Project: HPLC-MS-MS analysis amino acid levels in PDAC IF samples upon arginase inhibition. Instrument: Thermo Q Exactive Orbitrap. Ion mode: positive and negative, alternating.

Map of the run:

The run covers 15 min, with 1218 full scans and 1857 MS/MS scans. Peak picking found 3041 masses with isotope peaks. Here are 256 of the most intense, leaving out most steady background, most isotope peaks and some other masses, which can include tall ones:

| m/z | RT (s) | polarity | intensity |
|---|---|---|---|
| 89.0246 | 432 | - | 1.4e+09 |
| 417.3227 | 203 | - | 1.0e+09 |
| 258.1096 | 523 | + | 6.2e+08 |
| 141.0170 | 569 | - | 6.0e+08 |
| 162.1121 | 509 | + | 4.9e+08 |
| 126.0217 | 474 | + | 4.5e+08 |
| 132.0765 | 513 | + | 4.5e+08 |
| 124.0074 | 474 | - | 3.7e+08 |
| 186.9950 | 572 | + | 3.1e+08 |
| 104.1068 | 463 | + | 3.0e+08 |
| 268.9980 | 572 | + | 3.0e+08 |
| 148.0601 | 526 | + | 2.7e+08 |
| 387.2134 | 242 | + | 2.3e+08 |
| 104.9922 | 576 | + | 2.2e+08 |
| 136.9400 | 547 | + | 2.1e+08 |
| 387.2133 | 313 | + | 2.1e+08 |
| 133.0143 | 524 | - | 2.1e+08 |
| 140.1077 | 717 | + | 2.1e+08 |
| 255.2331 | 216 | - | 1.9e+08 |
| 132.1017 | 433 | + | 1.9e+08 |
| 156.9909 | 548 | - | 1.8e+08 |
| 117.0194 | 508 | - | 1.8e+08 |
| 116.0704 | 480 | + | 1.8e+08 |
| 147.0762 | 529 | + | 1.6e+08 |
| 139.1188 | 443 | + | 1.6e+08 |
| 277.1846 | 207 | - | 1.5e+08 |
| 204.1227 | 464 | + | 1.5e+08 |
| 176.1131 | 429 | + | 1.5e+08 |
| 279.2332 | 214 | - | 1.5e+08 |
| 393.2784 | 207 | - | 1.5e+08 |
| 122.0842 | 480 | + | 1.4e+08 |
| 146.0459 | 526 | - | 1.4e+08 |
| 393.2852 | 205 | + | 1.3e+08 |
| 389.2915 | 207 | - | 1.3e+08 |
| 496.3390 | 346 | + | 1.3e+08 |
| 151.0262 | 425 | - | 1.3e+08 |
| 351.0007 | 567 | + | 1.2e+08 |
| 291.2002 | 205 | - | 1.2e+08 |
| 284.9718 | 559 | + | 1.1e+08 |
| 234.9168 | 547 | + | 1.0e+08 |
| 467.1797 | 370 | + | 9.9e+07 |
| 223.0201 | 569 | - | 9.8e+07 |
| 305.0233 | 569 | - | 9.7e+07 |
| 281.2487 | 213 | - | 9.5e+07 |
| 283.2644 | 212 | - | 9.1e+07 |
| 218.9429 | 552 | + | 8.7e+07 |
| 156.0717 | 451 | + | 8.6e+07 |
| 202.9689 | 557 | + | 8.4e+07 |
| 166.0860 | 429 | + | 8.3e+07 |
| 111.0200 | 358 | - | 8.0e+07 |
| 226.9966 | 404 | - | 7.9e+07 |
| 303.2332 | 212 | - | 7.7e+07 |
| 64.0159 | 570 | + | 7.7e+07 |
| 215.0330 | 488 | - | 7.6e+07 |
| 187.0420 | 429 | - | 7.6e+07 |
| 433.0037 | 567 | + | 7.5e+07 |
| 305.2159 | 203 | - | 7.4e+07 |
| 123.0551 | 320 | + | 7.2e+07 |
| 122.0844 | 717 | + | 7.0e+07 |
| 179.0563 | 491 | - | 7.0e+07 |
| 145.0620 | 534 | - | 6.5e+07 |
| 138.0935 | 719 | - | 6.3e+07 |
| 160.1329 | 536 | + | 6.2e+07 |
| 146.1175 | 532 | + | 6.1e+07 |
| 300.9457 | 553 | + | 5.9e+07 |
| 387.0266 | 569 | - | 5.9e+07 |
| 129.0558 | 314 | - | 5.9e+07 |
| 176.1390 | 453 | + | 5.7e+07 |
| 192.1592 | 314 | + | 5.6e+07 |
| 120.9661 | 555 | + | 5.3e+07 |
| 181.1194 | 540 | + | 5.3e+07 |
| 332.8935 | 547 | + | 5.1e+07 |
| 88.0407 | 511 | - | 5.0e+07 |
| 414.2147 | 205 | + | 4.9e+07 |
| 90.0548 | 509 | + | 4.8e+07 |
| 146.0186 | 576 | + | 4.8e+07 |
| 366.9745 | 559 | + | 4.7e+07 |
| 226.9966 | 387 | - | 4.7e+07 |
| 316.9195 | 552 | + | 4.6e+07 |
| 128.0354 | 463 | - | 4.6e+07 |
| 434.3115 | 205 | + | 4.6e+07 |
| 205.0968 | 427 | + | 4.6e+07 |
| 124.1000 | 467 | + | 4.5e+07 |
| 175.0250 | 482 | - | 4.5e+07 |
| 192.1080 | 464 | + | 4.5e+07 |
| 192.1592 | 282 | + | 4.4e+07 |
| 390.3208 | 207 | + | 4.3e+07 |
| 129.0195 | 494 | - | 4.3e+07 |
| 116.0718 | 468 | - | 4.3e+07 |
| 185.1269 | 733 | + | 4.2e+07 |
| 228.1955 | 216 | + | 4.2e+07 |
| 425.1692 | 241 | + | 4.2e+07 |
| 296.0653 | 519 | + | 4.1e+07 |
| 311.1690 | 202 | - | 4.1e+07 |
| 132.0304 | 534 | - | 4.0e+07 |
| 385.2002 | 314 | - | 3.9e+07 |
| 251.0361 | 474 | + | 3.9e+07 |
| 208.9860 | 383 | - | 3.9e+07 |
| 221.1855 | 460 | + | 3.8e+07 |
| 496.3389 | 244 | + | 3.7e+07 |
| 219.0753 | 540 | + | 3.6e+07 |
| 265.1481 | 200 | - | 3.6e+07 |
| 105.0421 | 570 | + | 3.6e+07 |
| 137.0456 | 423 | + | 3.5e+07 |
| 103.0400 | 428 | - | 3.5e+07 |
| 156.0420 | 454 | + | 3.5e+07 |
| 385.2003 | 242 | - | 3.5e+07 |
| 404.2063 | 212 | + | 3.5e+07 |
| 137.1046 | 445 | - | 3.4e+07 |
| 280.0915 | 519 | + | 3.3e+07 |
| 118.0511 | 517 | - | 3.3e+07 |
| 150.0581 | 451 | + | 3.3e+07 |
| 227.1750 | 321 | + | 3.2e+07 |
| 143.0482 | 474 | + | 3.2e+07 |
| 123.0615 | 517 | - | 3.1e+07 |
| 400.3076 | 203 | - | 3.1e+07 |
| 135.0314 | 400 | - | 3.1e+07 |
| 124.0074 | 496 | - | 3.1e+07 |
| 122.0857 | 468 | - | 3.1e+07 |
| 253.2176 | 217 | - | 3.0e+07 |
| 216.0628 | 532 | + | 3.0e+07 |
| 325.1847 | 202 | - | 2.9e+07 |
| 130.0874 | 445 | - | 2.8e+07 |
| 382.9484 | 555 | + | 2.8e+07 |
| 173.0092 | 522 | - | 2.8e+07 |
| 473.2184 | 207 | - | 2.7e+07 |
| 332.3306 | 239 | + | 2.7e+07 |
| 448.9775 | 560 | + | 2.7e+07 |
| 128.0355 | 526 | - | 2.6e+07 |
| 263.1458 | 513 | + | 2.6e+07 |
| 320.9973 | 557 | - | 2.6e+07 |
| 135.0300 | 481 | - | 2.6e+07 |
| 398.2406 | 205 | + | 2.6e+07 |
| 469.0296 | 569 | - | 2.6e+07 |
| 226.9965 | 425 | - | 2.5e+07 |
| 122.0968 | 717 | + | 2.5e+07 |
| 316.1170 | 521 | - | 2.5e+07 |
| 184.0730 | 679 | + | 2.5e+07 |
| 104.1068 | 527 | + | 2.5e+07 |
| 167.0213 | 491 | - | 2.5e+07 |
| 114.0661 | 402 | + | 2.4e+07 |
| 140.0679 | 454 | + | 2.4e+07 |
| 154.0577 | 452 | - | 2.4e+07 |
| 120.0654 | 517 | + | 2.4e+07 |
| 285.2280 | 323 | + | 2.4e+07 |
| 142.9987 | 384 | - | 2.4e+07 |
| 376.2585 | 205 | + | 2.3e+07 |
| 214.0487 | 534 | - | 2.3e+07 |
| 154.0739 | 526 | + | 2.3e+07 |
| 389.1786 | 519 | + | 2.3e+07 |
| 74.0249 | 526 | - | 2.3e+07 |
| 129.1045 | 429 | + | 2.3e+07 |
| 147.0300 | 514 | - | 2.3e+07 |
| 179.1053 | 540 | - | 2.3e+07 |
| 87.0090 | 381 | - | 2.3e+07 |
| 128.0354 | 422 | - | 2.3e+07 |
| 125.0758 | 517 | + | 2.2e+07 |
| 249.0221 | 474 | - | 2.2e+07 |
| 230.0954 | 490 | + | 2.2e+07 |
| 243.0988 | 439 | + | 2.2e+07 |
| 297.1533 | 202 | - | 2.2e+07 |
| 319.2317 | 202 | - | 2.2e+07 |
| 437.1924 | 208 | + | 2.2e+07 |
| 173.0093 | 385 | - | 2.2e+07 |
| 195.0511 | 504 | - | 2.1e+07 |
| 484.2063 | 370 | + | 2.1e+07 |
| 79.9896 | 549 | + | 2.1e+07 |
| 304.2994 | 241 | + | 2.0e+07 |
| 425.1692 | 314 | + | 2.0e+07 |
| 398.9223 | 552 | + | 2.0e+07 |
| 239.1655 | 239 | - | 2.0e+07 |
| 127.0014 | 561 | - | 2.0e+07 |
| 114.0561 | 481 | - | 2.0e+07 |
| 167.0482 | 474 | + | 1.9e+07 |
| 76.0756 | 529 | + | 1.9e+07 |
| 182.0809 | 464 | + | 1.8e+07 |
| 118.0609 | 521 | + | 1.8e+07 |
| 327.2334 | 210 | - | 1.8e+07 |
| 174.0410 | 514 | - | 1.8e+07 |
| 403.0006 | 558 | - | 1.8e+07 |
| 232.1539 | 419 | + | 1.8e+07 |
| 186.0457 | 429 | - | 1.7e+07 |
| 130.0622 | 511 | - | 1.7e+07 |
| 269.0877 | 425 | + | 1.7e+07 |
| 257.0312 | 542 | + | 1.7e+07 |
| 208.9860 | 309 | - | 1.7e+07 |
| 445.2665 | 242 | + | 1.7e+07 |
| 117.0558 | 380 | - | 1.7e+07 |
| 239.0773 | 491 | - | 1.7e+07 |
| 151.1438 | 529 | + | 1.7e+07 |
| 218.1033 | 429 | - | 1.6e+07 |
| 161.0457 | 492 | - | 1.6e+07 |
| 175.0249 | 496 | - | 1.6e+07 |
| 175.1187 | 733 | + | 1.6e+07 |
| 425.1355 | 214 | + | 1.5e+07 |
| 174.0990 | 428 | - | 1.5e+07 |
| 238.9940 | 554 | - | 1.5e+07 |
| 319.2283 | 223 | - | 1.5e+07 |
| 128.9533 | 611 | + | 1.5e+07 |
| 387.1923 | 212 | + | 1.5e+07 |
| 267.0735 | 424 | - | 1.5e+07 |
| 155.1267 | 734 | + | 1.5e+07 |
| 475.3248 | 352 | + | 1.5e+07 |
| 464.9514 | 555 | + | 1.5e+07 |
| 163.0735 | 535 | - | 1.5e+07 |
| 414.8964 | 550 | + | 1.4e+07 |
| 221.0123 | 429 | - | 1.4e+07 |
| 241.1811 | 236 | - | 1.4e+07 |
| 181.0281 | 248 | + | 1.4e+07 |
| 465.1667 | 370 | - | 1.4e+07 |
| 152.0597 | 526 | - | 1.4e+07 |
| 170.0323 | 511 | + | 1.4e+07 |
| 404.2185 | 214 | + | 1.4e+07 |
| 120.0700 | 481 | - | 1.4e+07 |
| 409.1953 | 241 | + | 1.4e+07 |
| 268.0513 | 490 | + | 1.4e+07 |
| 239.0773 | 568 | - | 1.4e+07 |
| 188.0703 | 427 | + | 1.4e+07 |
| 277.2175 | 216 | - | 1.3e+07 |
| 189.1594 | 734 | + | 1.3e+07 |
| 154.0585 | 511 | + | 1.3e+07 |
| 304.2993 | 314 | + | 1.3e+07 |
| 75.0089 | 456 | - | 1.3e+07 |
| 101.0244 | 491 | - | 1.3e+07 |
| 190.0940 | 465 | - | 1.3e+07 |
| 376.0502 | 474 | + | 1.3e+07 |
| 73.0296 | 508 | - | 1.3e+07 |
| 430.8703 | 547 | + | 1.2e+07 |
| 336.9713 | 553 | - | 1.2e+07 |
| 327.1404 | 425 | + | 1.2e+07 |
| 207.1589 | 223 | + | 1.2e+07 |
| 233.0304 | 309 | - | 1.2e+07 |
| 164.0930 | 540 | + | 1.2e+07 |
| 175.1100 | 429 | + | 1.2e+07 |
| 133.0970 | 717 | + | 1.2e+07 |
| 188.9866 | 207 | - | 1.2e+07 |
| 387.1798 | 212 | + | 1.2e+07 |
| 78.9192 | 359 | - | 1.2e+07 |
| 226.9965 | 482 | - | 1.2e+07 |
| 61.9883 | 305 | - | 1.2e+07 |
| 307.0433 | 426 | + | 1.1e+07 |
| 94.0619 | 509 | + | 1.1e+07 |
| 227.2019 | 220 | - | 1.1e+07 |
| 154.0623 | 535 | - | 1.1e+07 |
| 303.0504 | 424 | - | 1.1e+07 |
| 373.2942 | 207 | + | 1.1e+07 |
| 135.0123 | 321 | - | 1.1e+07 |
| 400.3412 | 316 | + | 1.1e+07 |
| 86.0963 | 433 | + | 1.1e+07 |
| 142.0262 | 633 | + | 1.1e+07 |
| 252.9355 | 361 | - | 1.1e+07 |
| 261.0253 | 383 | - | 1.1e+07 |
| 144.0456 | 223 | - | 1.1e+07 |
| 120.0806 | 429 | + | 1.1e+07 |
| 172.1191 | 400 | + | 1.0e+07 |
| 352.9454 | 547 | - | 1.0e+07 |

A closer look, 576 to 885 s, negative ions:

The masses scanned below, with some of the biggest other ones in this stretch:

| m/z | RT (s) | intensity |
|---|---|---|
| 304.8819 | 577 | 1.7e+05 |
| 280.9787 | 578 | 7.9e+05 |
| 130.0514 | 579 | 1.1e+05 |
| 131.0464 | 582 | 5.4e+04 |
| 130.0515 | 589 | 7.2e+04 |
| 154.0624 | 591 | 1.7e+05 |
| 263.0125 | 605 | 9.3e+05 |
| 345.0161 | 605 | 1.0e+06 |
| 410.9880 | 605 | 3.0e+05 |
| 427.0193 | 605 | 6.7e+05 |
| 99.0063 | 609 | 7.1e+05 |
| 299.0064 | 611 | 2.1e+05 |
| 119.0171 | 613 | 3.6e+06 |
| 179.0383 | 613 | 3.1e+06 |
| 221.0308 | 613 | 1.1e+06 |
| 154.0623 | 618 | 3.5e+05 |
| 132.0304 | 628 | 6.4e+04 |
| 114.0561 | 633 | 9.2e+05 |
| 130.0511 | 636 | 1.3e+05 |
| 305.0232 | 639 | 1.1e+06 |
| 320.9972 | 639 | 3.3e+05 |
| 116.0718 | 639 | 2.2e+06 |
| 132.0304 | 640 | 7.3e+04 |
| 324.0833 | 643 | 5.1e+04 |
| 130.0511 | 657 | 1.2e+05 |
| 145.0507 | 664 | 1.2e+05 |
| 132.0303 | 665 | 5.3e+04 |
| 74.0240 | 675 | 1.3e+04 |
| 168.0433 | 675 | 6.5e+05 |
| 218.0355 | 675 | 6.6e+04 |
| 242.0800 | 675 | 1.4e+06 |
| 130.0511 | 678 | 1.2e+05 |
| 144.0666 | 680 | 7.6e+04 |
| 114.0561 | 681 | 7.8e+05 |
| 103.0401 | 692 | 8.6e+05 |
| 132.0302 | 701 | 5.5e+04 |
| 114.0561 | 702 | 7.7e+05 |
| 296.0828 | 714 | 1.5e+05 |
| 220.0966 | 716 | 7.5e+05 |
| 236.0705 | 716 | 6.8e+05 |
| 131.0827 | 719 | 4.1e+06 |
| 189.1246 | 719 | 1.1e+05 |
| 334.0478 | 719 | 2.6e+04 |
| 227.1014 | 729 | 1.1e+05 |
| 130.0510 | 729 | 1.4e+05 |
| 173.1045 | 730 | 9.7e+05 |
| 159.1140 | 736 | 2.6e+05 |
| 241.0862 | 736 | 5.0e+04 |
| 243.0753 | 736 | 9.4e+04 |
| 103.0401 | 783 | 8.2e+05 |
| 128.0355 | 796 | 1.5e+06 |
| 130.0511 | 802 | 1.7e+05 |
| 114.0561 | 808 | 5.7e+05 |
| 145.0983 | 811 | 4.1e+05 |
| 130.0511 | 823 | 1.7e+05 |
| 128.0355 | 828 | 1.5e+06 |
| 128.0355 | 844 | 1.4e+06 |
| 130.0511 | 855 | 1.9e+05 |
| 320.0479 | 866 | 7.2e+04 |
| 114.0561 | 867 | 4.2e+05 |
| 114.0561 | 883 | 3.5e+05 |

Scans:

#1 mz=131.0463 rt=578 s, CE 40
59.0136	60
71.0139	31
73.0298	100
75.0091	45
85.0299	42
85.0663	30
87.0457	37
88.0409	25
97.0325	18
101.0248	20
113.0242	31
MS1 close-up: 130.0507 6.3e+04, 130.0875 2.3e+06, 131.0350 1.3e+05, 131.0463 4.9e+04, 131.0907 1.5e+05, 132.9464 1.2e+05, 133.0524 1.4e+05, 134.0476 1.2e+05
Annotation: Ion C4H7N2O3-, likely [M-H]- of C4H8N2O3; structure open.

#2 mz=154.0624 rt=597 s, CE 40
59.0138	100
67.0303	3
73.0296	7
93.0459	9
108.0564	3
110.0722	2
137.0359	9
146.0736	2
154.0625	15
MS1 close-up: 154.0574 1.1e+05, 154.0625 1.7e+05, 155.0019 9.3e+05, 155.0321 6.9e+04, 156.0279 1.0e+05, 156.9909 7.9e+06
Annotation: Composition C6H8N3O2-; not identified further. Likely class: Carboxylic acids and derivatives.

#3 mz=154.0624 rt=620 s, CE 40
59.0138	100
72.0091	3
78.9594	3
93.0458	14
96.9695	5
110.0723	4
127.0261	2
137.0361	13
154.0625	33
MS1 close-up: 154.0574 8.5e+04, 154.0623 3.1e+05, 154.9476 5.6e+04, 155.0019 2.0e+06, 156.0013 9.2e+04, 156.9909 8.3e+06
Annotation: Fragment formulas: 93.0458 C5H5N2-, 59.0138 C2H3O2-. Composition C6H8N3O2-; not identified further.

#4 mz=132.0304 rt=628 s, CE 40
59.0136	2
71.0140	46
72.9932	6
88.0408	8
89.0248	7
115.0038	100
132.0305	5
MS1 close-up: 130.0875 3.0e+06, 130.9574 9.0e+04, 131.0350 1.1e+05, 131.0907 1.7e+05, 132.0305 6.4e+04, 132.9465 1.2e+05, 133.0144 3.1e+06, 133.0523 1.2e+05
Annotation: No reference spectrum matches. No confident formula. Mass differences fit NH3 to 115.0038. Small ions: 115.0038 C4H3O4-, 89.0248 C3H5O3-, 88.0408 C3H6NO2-, 72.9932 C2HO3-, 71.0140 C3H3O2-.

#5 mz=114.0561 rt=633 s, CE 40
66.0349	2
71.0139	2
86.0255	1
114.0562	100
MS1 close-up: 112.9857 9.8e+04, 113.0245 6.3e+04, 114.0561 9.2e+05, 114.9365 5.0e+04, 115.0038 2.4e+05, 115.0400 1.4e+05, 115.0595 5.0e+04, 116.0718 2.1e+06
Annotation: [M-H]- of C5H9NO2, probably Proline, O=C(O)C1CCCN1.
Chance of each structure for C5H9NO2 [M-H]-: 0.75 Proline, O=C(O)C1CCCN1 | 0.04 4-methylazetidine-2-carboxylic acid, CC1CC(C(=O)O)N1 | 0.04 1-methylazetidine-2-carboxylic acid, CN1CCC1C(=O)O | 0.17 something else

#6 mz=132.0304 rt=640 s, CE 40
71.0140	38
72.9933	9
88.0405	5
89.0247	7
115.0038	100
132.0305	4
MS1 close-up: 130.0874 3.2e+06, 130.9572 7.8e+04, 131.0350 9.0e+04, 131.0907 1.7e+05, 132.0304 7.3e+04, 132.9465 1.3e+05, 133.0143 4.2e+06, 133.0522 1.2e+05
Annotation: Assigned product ions: 115.0038 C4H3O4-, 71.0140 C3H3O2-. C4H7NO4, seen as [M-H]-; assigned to Aspartic acid, NC(CC(=O)O)C(=O)O.
Chance of each structure for C4H7NO4 [M-H]-: 0.95 Aspartic acid, NC(CC(=O)O)C(=O)O | 0.05 something else

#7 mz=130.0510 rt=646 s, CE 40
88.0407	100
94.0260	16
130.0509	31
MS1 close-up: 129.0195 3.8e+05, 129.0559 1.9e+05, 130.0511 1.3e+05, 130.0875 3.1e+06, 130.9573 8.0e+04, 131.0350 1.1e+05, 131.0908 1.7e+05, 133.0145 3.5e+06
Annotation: Composition C5H8NO3-; not identified further. This scan alone may not settle the call. The spectrum may be mixed.

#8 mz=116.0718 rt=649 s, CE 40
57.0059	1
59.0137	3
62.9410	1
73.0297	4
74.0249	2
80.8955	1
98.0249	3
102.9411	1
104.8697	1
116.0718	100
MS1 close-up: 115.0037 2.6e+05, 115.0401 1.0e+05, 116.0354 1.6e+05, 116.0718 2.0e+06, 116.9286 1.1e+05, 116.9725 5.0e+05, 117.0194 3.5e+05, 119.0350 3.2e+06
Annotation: Composition C5H10NO2-; not identified further. This scan alone may not settle the call.

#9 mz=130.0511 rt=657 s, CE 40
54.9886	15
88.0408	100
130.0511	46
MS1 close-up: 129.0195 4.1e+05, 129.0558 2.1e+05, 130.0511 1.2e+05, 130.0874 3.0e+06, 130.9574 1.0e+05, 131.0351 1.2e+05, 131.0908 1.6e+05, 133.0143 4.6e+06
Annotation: Composition C5H8NO3-; not identified further. This scan alone may not settle the call. The spectrum may be mixed.

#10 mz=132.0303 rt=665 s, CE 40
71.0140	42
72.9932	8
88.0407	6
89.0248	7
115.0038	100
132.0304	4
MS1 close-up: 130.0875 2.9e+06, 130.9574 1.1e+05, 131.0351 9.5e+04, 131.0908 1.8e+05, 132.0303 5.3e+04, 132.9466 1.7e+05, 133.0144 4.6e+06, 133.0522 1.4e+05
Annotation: Composition C4H6NO4-; not identified further. Likely class: Carboxylic acids and derivatives.

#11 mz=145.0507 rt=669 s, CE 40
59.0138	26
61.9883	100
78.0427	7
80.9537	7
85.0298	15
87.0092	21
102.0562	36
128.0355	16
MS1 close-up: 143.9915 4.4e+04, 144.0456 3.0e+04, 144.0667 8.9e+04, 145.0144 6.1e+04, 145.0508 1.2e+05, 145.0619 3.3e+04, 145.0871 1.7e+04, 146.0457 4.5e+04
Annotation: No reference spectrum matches. No confident formula. Small ions: 87.0092 C3H3O3-, 85.0298 C4H5O2-, 59.0138 C2H3O2-. The spectrum may be mixed.

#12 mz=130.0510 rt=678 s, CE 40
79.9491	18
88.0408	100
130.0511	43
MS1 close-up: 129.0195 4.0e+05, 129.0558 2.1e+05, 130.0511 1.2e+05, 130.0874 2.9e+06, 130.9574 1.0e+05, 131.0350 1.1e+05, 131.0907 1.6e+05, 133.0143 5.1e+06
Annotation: Composition C5H8NO3-; not identified further. This scan alone may not settle the call. The spectrum may be mixed.

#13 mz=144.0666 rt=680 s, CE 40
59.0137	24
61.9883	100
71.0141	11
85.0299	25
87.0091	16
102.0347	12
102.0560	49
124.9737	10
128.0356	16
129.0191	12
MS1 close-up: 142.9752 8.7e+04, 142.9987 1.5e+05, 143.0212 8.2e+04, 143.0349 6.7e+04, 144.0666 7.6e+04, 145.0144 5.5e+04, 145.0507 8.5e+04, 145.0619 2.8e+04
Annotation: Tentative composition C6H10NO3-.

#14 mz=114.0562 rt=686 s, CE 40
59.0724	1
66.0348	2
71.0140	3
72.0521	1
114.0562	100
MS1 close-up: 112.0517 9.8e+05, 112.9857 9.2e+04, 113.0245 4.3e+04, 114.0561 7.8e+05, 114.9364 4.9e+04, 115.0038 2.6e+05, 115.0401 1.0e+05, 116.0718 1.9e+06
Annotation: Peaks explained: 71.0140 C3H3O2-, 66.0348 C4H4N-. Tentative composition C5H8NO2-.

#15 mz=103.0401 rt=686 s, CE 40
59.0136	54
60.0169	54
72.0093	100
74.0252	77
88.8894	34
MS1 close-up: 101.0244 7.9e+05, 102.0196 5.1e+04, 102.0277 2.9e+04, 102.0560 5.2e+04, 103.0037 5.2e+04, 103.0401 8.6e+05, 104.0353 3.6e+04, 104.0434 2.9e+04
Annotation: Ion C4H7O3-, likely [M-H]- of C4H8O3; structure open. Much of the strong signal is not assigned to this ion.

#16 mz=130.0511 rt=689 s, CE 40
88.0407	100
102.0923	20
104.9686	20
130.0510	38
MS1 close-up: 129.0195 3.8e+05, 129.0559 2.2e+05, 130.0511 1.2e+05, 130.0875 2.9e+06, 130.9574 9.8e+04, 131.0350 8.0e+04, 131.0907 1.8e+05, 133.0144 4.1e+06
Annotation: Tentative composition C5H8NO3-. The spectrum may be mixed.

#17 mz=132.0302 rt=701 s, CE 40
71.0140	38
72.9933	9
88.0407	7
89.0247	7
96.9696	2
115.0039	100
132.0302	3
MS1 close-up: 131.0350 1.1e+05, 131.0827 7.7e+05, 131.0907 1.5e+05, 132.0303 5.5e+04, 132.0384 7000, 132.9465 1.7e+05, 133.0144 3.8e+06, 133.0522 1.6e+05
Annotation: [M-H]- of C4H7NO4, probably Aspartic acid, NC(CC(=O)O)C(=O)O. This scan alone may not settle the call. The spectrum may be mixed.
Chance of each structure for C4H7NO4 [M-H]-: 0.88 Aspartic acid, NC(CC(=O)O)C(=O)O | 0.12 something else

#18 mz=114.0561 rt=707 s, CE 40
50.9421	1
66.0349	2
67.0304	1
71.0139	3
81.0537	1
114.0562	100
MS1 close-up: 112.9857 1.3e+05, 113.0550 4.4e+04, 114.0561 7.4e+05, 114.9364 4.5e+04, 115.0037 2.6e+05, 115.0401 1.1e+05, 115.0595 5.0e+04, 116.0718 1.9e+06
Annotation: Ion C5H8NO2-, likely [M-H]- of C5H9NO2; structure open. This scan alone may not settle the call.
Chance of each structure for C5H9NO2 [M-H]-: 0.25 Proline, O=C(O)C1CCCN1 | 0.10 4-methylazetidine-2-carboxylic acid, CC1CC(C(=O)O)N1 | 0.07 3-aminocyclobutane-1-carboxylic acid, NC1CC(C(=O)O)C1 | 0.04 1-methylazetidine-2-carboxylic acid, CN1CCC1C(=O)O | 0.04 2-(ethenylamino)propanoic acid, C=CNC(C)C(=O)O | 0.50 something else

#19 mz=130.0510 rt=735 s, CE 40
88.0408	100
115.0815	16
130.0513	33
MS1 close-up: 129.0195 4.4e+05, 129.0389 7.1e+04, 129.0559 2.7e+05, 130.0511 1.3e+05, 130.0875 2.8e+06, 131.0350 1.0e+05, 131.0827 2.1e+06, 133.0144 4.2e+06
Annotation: Composition C5H8NO3-; not identified further. Likely class: Carboxylic acids and derivatives. This scan alone may not settle the call. The spectrum may be mixed.

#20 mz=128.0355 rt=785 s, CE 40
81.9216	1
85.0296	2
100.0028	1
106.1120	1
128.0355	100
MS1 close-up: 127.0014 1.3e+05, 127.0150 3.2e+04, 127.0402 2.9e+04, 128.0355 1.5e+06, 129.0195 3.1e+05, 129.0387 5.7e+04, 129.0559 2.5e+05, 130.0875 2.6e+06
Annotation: Tentative composition C5H6NO3-.

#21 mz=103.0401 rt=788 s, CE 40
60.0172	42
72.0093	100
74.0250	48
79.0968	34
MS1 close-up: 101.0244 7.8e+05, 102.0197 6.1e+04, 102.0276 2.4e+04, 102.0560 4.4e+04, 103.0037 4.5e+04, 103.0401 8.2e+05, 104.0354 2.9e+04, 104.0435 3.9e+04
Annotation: Tentative composition C4H7O3-. Much of the strong signal is not assigned to this ion.

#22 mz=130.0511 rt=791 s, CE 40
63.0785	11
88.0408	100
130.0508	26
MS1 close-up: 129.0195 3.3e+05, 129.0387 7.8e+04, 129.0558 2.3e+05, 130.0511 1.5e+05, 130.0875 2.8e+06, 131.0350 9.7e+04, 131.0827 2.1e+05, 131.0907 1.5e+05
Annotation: Composition C5H8NO3-; not identified further. This scan alone may not settle the call. The spectrum may be mixed.

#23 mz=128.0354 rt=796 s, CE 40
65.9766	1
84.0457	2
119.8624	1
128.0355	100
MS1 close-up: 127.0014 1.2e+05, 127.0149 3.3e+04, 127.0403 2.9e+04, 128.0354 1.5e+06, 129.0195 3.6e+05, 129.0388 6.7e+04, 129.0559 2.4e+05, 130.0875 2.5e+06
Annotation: Composition C5H6NO3-; not identified further. This scan alone may not settle the call.

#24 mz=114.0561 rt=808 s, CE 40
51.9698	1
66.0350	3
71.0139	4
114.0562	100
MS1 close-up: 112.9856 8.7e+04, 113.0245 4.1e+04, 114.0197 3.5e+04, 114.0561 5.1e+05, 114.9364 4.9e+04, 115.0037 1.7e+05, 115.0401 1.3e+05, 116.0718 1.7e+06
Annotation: Peaks explained: 71.0139 C3H3O2-, 66.0350 C4H4N-. Tentative composition C5H8NO2-.

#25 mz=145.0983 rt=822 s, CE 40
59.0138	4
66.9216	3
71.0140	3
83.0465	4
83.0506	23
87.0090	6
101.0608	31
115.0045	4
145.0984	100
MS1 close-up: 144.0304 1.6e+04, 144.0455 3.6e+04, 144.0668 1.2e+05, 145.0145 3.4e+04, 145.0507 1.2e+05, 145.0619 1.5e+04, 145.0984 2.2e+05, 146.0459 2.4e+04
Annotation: Ion C6H13N2O2-, likely [M-H]- of C6H14N2O2; structure open. This scan alone may not settle the call.

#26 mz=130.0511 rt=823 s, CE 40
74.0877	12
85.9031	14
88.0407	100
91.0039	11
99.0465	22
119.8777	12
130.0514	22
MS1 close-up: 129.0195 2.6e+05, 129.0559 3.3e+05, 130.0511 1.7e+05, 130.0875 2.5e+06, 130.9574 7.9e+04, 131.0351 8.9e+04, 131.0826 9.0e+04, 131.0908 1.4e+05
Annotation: Tentative composition C5H8NO3-. The spectrum may be mixed.

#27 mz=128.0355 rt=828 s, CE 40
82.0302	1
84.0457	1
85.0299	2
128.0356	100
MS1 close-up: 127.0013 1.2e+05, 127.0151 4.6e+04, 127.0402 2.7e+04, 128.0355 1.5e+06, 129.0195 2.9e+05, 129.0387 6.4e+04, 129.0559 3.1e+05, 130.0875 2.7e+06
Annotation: Composition C5H6NO3-; not identified further. This scan alone may not settle the call.

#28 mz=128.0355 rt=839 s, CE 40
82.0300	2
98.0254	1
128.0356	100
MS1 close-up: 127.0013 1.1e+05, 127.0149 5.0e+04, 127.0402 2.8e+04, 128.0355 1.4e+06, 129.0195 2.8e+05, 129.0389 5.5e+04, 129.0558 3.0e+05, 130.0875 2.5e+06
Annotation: Composition C5H6NO3-; not identified further. Likely class: Carboxylic acids and derivatives. This scan alone may not settle the call.

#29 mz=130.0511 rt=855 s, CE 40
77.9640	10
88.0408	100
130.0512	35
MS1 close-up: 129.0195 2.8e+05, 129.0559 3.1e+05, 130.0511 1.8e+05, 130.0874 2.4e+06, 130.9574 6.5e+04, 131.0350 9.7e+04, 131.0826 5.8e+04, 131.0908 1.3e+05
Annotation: Tentative composition C5H8NO3-. The spectrum may be mixed.

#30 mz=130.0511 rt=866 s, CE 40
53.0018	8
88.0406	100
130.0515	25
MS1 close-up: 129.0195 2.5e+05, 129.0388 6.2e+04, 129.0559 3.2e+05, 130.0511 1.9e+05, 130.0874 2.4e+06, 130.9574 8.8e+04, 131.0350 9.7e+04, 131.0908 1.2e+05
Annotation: Composition C5H8NO3-; not identified further. This scan alone may not settle the call. The spectrum may be mixed.

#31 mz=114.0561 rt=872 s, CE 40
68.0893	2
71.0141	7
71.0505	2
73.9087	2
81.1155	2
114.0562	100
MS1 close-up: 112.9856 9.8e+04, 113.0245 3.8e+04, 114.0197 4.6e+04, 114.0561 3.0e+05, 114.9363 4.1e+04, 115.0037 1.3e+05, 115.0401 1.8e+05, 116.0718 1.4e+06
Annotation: Assigned ions: 71.0505 C4H7O-, 71.0141 C3H3O2-. Tentative composition C5H8NO2-.

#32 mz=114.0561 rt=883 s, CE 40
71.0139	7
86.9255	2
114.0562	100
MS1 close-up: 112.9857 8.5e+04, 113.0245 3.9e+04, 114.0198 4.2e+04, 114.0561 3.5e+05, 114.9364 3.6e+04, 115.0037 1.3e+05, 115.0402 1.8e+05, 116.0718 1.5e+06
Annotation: Ion C5H8NO2-, likely [M-H]- of C5H9NO2; structure open. This scan alone may not settle the call.
Chance of each structure for C5H9NO2 [M-H]-: 0.08 4-methylazetidine-2-carboxylic acid, CC1CC(C(=O)O)N1 | 0.03 Allylglycine, C=CCC(N)C(=O)O | 0.89 something else

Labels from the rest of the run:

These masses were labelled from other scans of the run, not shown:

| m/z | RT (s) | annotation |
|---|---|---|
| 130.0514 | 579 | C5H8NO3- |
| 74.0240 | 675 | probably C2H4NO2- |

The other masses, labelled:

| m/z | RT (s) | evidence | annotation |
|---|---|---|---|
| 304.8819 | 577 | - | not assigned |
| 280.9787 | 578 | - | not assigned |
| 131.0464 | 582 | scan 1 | probably C4H8N2O3 [M-H]- |
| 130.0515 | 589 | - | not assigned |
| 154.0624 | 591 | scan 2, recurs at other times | C6H8N3O2- (perhaps background, or a peak's tail) |
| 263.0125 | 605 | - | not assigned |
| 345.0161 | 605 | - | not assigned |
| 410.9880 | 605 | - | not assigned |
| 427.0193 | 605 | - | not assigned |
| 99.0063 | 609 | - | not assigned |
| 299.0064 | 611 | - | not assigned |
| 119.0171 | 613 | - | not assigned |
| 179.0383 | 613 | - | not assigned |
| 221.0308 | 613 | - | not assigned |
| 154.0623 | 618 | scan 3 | C6H8N3O2- |
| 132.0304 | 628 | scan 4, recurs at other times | not assigned (perhaps background, or a peak's tail) |
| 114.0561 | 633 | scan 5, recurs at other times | likely Proline, C5H9NO2 [M-H]- (perhaps background, or a peak's tail) |
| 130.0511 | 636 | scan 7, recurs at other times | probably C5H8NO3- (the spectrum may be mixed) (perhaps background, or a peak's tail) |
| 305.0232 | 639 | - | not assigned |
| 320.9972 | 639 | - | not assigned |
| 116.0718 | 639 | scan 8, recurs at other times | probably C5H10NO2- (perhaps background, or a peak's tail) |
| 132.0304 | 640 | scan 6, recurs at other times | Aspartic acid, C4H7NO4 [M-H]- (perhaps background, or a peak's tail) |
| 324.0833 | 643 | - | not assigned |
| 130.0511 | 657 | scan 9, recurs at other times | probably C5H8NO3- (the spectrum may be mixed) (perhaps background, or a peak's tail) |
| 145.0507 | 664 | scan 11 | not assigned |
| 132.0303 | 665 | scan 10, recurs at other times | C4H6NO4- (perhaps background, or a peak's tail) |
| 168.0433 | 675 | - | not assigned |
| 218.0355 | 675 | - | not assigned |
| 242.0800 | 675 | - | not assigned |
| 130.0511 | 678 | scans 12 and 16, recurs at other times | probably C5H8NO3- (the spectrum may be mixed) (perhaps background, or a peak's tail) |
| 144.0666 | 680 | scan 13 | tentatively C6H10NO3- |
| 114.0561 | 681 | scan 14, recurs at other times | tentatively C5H8NO2- (perhaps background, or a peak's tail) |
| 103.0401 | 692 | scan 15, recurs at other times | probably C4H8O3 [M-H]- (the spectrum may be mixed) (perhaps background, or a peak's tail) |
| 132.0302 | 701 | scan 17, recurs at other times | likely Aspartic acid, C4H7NO4 [M-H]- (the spectrum may be mixed) (perhaps background, or a peak's tail) |
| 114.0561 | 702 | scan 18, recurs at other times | probably C5H9NO2 [M-H]- (perhaps background, or a peak's tail) |
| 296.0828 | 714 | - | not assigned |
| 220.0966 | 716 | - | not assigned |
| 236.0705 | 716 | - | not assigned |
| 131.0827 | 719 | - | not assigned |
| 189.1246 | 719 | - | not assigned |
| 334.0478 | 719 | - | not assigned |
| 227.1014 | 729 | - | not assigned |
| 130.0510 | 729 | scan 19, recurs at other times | probably C5H8NO3- (the spectrum may be mixed) (perhaps background, or a peak's tail) |
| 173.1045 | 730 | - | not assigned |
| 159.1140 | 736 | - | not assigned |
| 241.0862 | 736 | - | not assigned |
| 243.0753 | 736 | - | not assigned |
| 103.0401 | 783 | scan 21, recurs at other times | tentatively C4H7O3- (the spectrum may be mixed) (perhaps background, or a peak's tail) |
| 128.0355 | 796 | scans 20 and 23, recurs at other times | tentatively C5H6NO3- (perhaps background, or a peak's tail) |
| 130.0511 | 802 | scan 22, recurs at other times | probably C5H8NO3- (the spectrum may be mixed) (perhaps background, or a peak's tail) |
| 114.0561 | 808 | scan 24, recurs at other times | tentatively C5H8NO2- (perhaps background, or a peak's tail) |
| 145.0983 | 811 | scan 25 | probably C6H14N2O2 [M-H]- |
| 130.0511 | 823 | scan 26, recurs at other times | tentatively C5H8NO3- (the spectrum may be mixed) (perhaps background, or a peak's tail) |
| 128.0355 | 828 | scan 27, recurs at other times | probably C5H6NO3- (perhaps background, or a peak's tail) |
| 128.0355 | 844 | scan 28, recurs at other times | probably C5H6NO3- (perhaps background, or a peak's tail) |
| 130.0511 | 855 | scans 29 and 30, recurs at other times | tentatively C5H8NO3- (the spectrum may be mixed) (perhaps background, or a peak's tail) |
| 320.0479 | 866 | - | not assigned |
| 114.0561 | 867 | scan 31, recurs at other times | tentatively C5H8NO2- (perhaps background, or a peak's tail) |
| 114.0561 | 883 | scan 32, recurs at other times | probably C5H9NO2 [M-H]- (perhaps background, or a peak's tail) |